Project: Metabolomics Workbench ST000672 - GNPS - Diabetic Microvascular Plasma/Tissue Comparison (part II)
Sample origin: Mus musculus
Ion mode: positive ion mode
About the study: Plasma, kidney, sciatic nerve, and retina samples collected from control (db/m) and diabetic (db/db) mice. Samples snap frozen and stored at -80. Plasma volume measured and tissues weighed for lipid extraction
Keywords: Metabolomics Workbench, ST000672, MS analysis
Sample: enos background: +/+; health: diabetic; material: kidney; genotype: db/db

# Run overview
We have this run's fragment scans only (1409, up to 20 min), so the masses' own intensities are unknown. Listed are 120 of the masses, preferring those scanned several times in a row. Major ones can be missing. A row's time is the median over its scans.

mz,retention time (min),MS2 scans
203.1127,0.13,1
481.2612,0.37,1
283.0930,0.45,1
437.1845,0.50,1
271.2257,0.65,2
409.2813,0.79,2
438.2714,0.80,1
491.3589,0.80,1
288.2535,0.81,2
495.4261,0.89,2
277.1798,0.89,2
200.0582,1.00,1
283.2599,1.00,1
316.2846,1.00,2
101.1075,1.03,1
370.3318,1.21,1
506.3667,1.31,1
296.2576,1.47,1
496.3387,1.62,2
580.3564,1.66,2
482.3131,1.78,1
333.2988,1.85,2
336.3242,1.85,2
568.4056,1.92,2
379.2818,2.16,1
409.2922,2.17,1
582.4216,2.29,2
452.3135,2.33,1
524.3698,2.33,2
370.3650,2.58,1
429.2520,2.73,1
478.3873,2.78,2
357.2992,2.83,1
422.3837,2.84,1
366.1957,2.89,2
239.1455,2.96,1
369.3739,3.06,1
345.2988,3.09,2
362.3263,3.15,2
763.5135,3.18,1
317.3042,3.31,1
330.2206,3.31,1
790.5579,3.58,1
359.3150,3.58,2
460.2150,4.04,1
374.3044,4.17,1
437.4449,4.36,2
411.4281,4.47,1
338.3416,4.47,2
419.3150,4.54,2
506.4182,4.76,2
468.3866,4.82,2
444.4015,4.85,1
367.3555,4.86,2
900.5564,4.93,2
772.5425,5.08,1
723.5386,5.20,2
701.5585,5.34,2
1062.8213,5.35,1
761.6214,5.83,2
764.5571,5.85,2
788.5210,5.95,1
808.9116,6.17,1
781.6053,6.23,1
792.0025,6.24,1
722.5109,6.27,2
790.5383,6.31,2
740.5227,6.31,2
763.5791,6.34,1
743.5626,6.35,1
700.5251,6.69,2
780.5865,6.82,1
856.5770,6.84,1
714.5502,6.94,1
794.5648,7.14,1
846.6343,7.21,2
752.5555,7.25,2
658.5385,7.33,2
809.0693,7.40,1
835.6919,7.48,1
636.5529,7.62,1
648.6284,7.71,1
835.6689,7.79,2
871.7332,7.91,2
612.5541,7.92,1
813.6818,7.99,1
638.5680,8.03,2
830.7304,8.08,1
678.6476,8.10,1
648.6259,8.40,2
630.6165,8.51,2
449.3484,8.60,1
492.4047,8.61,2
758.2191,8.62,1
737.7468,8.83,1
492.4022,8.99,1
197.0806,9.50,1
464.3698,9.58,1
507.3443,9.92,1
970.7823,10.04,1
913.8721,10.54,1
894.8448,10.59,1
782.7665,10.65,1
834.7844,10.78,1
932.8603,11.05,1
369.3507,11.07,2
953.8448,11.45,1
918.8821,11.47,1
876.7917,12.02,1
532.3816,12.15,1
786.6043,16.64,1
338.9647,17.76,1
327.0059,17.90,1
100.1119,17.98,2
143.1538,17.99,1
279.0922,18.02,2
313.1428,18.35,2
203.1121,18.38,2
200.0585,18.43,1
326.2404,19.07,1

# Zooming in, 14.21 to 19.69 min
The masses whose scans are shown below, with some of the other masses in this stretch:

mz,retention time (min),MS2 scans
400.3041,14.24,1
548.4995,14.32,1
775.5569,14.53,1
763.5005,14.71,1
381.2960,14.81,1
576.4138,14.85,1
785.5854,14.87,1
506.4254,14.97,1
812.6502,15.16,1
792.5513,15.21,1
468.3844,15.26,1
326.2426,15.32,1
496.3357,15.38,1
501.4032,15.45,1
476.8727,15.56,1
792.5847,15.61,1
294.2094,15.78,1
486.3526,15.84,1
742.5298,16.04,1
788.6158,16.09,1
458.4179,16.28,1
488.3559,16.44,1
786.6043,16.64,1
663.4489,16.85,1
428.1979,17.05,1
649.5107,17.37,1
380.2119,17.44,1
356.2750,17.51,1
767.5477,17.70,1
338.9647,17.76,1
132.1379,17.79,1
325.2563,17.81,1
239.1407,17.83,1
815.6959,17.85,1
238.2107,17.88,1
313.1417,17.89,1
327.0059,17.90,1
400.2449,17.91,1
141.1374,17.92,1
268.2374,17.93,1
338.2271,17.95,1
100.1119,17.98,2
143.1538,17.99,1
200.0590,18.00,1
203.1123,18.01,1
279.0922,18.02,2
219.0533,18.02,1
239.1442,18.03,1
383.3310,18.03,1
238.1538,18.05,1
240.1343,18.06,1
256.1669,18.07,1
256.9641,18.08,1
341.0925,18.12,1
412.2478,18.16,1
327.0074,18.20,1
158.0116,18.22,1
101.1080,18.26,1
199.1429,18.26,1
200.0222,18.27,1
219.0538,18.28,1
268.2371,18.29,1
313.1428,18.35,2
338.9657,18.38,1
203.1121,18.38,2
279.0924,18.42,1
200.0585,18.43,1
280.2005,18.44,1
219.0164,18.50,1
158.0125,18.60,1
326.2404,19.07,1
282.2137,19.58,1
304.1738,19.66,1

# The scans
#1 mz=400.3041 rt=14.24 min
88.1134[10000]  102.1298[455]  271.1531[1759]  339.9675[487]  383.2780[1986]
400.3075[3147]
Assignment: Tentative composition C22H42NO5+. The call may need more than this one scan.

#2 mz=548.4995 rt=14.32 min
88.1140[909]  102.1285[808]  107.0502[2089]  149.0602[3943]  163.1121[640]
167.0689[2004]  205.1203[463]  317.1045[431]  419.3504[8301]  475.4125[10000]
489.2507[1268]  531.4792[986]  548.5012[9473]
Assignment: [M+NH4]+ of C35H62O3; probably Irganox 1076, CCCCCCCCCCCCCCCCCCOC(=O)CCc1cc(C(C)(C)C)c(O)c(C(C)(C)C)c1 or a near isomer. (p = 0.87). Likely class: Fatty Acyls.
Possible structures for C35H62O3 [M+NH4]+ (probability): Irganox 1076, CCCCCCCCCCCCCCCCCCOC(=O)CCc1cc(C(C)(C)C)c(O)c(C(C)(C)C)c1: 0.38; octadecyl 3-(2,3-ditert-butyl-4-hydroxyphenyl)propanoate, CCCCCCCCCCCCCCCCCCOC(=O)CCc1ccc(O)c(C(C)(C)C)c1C(C)(C)C: 0.03; other: 0.59
Peak assignments: 107.0502 C7H7O+; 149.0602 C9H9O2+; 163.1121 C11H15O+; 419.3504 C27H47O3+; 475.4125 C31H55O3+ (C4H11N lost); 531.4792 C35H63O3+ (NH3 lost); 548.5012 C35H66NO3+ (precursor)

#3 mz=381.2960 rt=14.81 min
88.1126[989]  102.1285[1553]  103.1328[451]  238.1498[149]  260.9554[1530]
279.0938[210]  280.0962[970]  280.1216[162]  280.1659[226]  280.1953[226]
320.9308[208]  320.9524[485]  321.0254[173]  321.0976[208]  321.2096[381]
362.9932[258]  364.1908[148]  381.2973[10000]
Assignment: By mass alone: 102.1285 C6H16N+, 88.1126 C5H14N+.

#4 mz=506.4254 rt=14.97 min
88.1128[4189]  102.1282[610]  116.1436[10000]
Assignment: By mass alone: 116.1436 C7H18N+, 102.1282 C6H16N+, 88.1128 C5H14N+.

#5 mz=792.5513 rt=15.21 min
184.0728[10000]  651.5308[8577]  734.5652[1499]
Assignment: Ion formula C45H79NO8P+; adduct and structure open.

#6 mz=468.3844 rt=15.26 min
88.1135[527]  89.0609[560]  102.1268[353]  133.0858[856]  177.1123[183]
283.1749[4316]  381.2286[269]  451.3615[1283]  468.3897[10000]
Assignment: Likely formula C24H50O7 ([M+NH4]+, ion C24H54NO7+). A better scan would help confirm this. (p = 0.76).
Possible structures for C24H50O7 [M+NH4]+ (probability): Hexaethylene glycol monododecyl ether, CCCCCCCCCCCCOCCOCCOCCOCCOCCOCCO: 0.32; CCCCCCCCCCC(C)OCCOCCOCCOCCOCCOCCO (in silico): 0.03; other: 0.65
Peak assignments: 283.1749 C12H27O7+; 451.3615 C24H51O7+ (NH3 lost); 468.3897 C24H54NO7+ (precursor)

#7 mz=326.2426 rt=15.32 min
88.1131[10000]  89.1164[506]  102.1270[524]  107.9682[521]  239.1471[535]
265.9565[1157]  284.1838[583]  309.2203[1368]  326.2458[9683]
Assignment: Ranked ion formulas (unconfirmed): C17H32N3O3+, score 0.13. By mass alone: 102.1270 C6H16N+, 88.1131 C5H14N+.

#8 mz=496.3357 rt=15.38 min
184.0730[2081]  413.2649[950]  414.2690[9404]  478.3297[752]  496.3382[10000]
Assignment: Ion formula C24H51NO7P+; adduct and structure open.

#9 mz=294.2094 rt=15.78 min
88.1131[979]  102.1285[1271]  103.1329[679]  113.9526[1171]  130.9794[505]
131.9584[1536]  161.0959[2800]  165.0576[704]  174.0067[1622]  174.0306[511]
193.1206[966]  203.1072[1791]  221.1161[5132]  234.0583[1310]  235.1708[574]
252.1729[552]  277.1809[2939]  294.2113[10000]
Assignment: By mass alone: 102.1285 C6H16N+, 88.1131 C5H14N+.

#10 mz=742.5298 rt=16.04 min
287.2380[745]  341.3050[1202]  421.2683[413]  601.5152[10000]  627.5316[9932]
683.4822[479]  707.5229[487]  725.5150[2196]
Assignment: Ion formula C41H77NO8P+; adduct and structure open. (p = 0.95).
Peak assignments: 287.2380 C20H31O+; 341.3050 C21H41O3+; 601.5152 C39H69O4+; 725.5150 C41H74O8P+ (NH3 lost)

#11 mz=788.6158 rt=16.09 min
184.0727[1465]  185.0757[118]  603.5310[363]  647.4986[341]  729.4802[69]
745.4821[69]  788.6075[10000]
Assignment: Level 3: PC 36:1 | C44H86NO8P | [M+H]+.
Peak assignments: 184.0727 C5H15NO4P+; 603.5310 C39H71O4+; 647.4986 C36H72O7P+; 788.6075 C44H87NO8P+ (precursor)

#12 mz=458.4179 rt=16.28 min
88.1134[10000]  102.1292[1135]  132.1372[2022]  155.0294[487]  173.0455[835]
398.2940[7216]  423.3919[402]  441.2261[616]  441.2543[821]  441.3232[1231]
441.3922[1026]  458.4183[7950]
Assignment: Losses from the precursor: NH3 to 441.3922. By mass alone: 132.1372 C7H18NO+.

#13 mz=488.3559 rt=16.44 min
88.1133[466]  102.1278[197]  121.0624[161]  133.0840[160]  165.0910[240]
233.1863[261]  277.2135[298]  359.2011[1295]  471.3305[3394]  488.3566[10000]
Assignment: Tentative composition C26H50NO7+. The call may need more than this one scan. (p = 0.76).
Possible structures for C26H46O7 [M+NH4]+ (probability): CC(C)(C)CC(C)(C)c1ccc(OCCOCCOCCOCCOCCOCCO)cc1: 0.45; other: 0.55
Peak assignments: 165.0910 C10H13O2+; 471.3305 C26H47O7+ (NH3 lost); 488.3566 C26H50NO7+ (precursor)

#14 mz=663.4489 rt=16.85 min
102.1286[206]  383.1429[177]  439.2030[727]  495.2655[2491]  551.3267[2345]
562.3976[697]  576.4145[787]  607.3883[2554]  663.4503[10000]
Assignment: [M+H]+ of C42H63O4P. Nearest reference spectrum Tris(2,4-di-tert-butylphenyl)phosphate, C(C)(C)(C)c1ccc(OP(=O)(Oc2ccc(C(C)(C)C)cc2C(C)(C)C)Oc2ccc(C(C)(C)C)cc2C(C)(C)C)c(C(C)(C)C)c1; the fit is partial, so an isomer is as likely.
Peak assignments: 383.1429 C22H24O4P+; 439.2030 C26H32O4P+; 495.2655 C30H40O4P+; 551.3267 C34H48O4P+; 607.3883 C38H56O4P+ (C4H8 lost); 663.4503 C42H64O4P+ (precursor)

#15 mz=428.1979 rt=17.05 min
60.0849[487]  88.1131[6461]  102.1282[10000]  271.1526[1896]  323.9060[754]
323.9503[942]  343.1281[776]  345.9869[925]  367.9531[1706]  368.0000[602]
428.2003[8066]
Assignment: Ranked ion formulas (unconfirmed): C23H30N3O3S+, score 0.10. By mass alone: 102.1282 C6H16N+, 88.1131 C5H14N+.

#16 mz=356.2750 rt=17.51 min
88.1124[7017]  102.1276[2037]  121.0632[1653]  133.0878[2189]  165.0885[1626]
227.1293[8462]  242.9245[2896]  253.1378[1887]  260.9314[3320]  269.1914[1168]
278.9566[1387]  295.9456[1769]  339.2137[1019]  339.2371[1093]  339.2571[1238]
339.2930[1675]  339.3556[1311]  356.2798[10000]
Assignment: By mass alone: 102.1276 C6H16N+, 88.1124 C5H14N+.

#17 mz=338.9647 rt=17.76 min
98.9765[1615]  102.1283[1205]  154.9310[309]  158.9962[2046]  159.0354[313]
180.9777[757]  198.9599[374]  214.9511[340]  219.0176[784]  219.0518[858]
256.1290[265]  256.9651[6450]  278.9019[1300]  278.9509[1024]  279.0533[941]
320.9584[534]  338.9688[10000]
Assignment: Reads as inorganic or metal-containing ion. A better scan would help confirm this. (p = 0.73)

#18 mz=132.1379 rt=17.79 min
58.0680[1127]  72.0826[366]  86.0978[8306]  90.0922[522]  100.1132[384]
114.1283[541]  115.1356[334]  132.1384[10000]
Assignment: Ion formula C7H18NO+; adduct and structure open. A better scan would help confirm this.

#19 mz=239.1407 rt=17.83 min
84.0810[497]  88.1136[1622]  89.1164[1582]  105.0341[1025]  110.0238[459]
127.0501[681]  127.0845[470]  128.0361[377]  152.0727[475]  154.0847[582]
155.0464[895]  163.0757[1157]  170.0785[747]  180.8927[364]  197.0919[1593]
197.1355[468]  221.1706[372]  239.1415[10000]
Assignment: By mass alone: 127.0501 C5H7N2O2+, 110.0238 C5H4NO2+, 84.0810 C5H10N+.

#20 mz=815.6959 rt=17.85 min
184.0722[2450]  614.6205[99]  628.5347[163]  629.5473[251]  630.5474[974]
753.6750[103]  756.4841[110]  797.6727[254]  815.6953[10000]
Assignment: Fragments are those of a sphingomyelin. Mass fits SM 42:1;O2, C47H95N2O6P, as [M+H]+.
Peak assignments: 184.0722 C5H15NO4P+; 614.6205 C42H80NO+; 815.6953 C47H96N2O6P+ (precursor)

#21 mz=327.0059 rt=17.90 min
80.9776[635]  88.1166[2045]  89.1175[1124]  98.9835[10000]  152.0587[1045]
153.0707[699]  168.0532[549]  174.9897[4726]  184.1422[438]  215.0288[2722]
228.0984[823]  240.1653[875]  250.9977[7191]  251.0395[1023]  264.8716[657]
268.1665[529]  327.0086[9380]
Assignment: Ion formula C9H19Cl3O4P+; adduct and structure open. A better scan would help confirm this.

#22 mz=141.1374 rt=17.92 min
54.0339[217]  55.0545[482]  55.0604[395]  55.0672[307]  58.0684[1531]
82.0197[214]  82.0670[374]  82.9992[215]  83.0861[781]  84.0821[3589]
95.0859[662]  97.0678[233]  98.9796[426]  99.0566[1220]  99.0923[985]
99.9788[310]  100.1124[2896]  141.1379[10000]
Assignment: Ion formula C8H17N2+; adduct and structure open.

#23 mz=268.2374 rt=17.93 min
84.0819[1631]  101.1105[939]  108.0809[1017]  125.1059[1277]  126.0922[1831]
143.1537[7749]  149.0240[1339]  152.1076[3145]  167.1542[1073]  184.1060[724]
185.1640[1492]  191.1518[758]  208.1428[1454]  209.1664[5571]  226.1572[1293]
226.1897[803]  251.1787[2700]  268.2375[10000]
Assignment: By mass alone: 167.1542 C10H19N2+, 152.1076 C9H14NO+, 143.1537 C8H19N2+, 126.0922 C7H12NO+, 108.0809 C7H10N+.

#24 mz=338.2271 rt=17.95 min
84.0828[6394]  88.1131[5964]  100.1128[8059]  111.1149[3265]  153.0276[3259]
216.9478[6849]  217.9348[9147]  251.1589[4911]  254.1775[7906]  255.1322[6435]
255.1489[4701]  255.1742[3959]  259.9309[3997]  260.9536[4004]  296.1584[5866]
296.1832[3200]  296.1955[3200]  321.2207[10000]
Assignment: By mass alone: 100.1128 C6H14N+, 88.1131 C5H14N+.

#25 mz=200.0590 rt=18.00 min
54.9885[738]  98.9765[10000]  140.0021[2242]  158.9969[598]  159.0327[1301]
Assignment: Reads as calcium adduct ion (CaC7H14NO3+). (p = 0.58)

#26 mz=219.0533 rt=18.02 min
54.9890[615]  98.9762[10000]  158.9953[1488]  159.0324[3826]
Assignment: Reads as metal adduct ion. (p = 0.60)

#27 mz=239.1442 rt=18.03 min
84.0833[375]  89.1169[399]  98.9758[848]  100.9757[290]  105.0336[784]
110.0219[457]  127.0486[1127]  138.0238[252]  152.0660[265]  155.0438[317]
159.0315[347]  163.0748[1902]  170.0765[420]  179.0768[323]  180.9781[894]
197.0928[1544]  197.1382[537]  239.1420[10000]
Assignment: No annotation.

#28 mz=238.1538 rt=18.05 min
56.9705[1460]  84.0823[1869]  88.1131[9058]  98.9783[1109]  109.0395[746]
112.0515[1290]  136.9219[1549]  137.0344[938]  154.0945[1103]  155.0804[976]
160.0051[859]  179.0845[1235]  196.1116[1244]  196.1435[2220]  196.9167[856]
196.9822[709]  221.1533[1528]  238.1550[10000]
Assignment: Tentative composition C12H20N3O2+. Another ion of the same compound would help confirm this. (p = 0.50).
Peak assignments: 88.1131 C5H14N+; 109.0395 C5H5N2O+; 137.0344 C6H5N2O2+; 196.1435 C10H18N3O+ (C2H2O lost); 221.1533 C12H19N3O+•; 238.1550 C12H20N3O2+ (precursor)

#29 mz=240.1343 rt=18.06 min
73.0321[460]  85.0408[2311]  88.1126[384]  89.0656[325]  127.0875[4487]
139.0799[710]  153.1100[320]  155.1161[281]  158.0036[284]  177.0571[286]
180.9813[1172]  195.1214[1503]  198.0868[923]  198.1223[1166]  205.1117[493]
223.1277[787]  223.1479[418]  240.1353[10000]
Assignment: By mass alone: 127.0875 C6H11N2O+, 88.1126 C5H14N+.

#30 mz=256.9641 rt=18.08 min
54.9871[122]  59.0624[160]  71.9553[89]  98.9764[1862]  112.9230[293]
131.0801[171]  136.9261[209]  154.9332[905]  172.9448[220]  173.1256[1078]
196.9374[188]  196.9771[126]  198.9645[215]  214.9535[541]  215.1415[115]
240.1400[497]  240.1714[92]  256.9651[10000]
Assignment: Reads as inorganic or metal-containing ion. (p = 0.80)

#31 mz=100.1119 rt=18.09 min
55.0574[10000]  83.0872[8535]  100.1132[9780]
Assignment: Ion formula C6H14N+; adduct and structure open.

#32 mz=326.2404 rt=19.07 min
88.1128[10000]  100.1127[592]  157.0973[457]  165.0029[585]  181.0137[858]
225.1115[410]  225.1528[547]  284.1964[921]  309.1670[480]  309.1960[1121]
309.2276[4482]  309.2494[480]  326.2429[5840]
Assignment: By mass alone: 100.1127 C6H14N+, 88.1128 C5H14N+.

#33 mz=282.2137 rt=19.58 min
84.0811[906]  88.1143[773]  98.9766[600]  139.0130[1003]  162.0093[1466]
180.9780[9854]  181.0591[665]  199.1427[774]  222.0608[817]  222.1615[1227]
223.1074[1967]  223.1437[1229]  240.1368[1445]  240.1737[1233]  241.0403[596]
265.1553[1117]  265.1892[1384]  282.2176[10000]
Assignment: Losses from the precursor: NH3 to 265.1892. By mass alone: 84.0811 C5H10N+.

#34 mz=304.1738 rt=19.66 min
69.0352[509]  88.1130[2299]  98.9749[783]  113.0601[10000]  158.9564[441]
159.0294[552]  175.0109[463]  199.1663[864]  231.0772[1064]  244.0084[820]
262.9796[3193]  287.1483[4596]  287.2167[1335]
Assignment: Losses from the precursor: NH3 to 287.1483. By mass alone: 113.0601 C6H9O2+, 88.1130 C5H14N+.

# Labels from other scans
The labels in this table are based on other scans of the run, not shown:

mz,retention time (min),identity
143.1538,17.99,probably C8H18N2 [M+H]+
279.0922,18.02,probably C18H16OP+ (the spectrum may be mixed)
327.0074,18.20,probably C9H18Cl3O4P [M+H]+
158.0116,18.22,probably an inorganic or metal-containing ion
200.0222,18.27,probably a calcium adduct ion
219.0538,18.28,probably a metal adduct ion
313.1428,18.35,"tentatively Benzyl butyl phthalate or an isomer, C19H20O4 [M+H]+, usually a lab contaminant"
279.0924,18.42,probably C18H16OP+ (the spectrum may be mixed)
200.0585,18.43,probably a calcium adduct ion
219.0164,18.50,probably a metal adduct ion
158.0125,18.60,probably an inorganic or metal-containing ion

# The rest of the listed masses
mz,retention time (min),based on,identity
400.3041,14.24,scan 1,tentatively C22H42NO5+
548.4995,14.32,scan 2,"likely Irganox 1076 or an isomer, C35H62O3 [M+NH4]+, usually a lab contaminant"
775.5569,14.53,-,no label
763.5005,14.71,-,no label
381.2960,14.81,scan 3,no label
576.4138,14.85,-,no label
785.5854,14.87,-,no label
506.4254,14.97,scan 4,no label
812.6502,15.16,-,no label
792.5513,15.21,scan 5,probably C45H79NO8P+
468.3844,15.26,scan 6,probably C24H50O7 [M+NH4]+
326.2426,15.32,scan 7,no label
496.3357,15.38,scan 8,probably C24H51NO7P+
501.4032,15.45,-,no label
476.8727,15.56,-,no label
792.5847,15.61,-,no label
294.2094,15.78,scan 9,no label
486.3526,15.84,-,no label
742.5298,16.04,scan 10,C41H77NO8P+
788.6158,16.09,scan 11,"PC 36:1, C44H86NO8P [M+H]+"
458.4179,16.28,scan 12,no label
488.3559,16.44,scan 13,tentatively C26H50NO7+
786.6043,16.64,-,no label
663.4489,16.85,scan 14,"tentatively Tris(2,4-di-tert-butylphenyl)phosphate or an isomer, C42H63O4P [M+H]+, usually a lab contaminant"
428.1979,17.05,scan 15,no label
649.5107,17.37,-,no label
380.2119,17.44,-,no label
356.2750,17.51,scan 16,no label
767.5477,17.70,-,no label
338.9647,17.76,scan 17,probably an inorganic or metal-containing ion
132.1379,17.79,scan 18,probably C7H18NO+
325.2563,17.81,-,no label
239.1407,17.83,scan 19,no label
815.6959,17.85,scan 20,"SM 42:1;O2, C47H95N2O6P [M+H]+"
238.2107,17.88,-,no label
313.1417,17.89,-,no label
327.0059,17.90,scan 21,probably C9H19Cl3O4P+
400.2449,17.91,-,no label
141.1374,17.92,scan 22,probably C8H17N2+
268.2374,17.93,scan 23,no label
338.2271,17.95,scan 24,no label
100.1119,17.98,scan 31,probably C6H14N+
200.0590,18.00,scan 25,probably a calcium adduct ion
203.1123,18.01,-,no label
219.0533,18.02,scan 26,probably a metal adduct ion
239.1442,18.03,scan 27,no label
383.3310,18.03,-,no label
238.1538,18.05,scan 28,tentatively C12H20N3O2+
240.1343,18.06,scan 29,no label
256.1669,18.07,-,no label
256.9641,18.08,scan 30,probably an inorganic or metal-containing ion
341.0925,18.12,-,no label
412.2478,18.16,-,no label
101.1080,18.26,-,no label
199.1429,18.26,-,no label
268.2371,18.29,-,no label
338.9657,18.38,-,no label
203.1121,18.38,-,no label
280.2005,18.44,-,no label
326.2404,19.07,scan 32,no label
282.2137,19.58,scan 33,no label
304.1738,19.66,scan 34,no label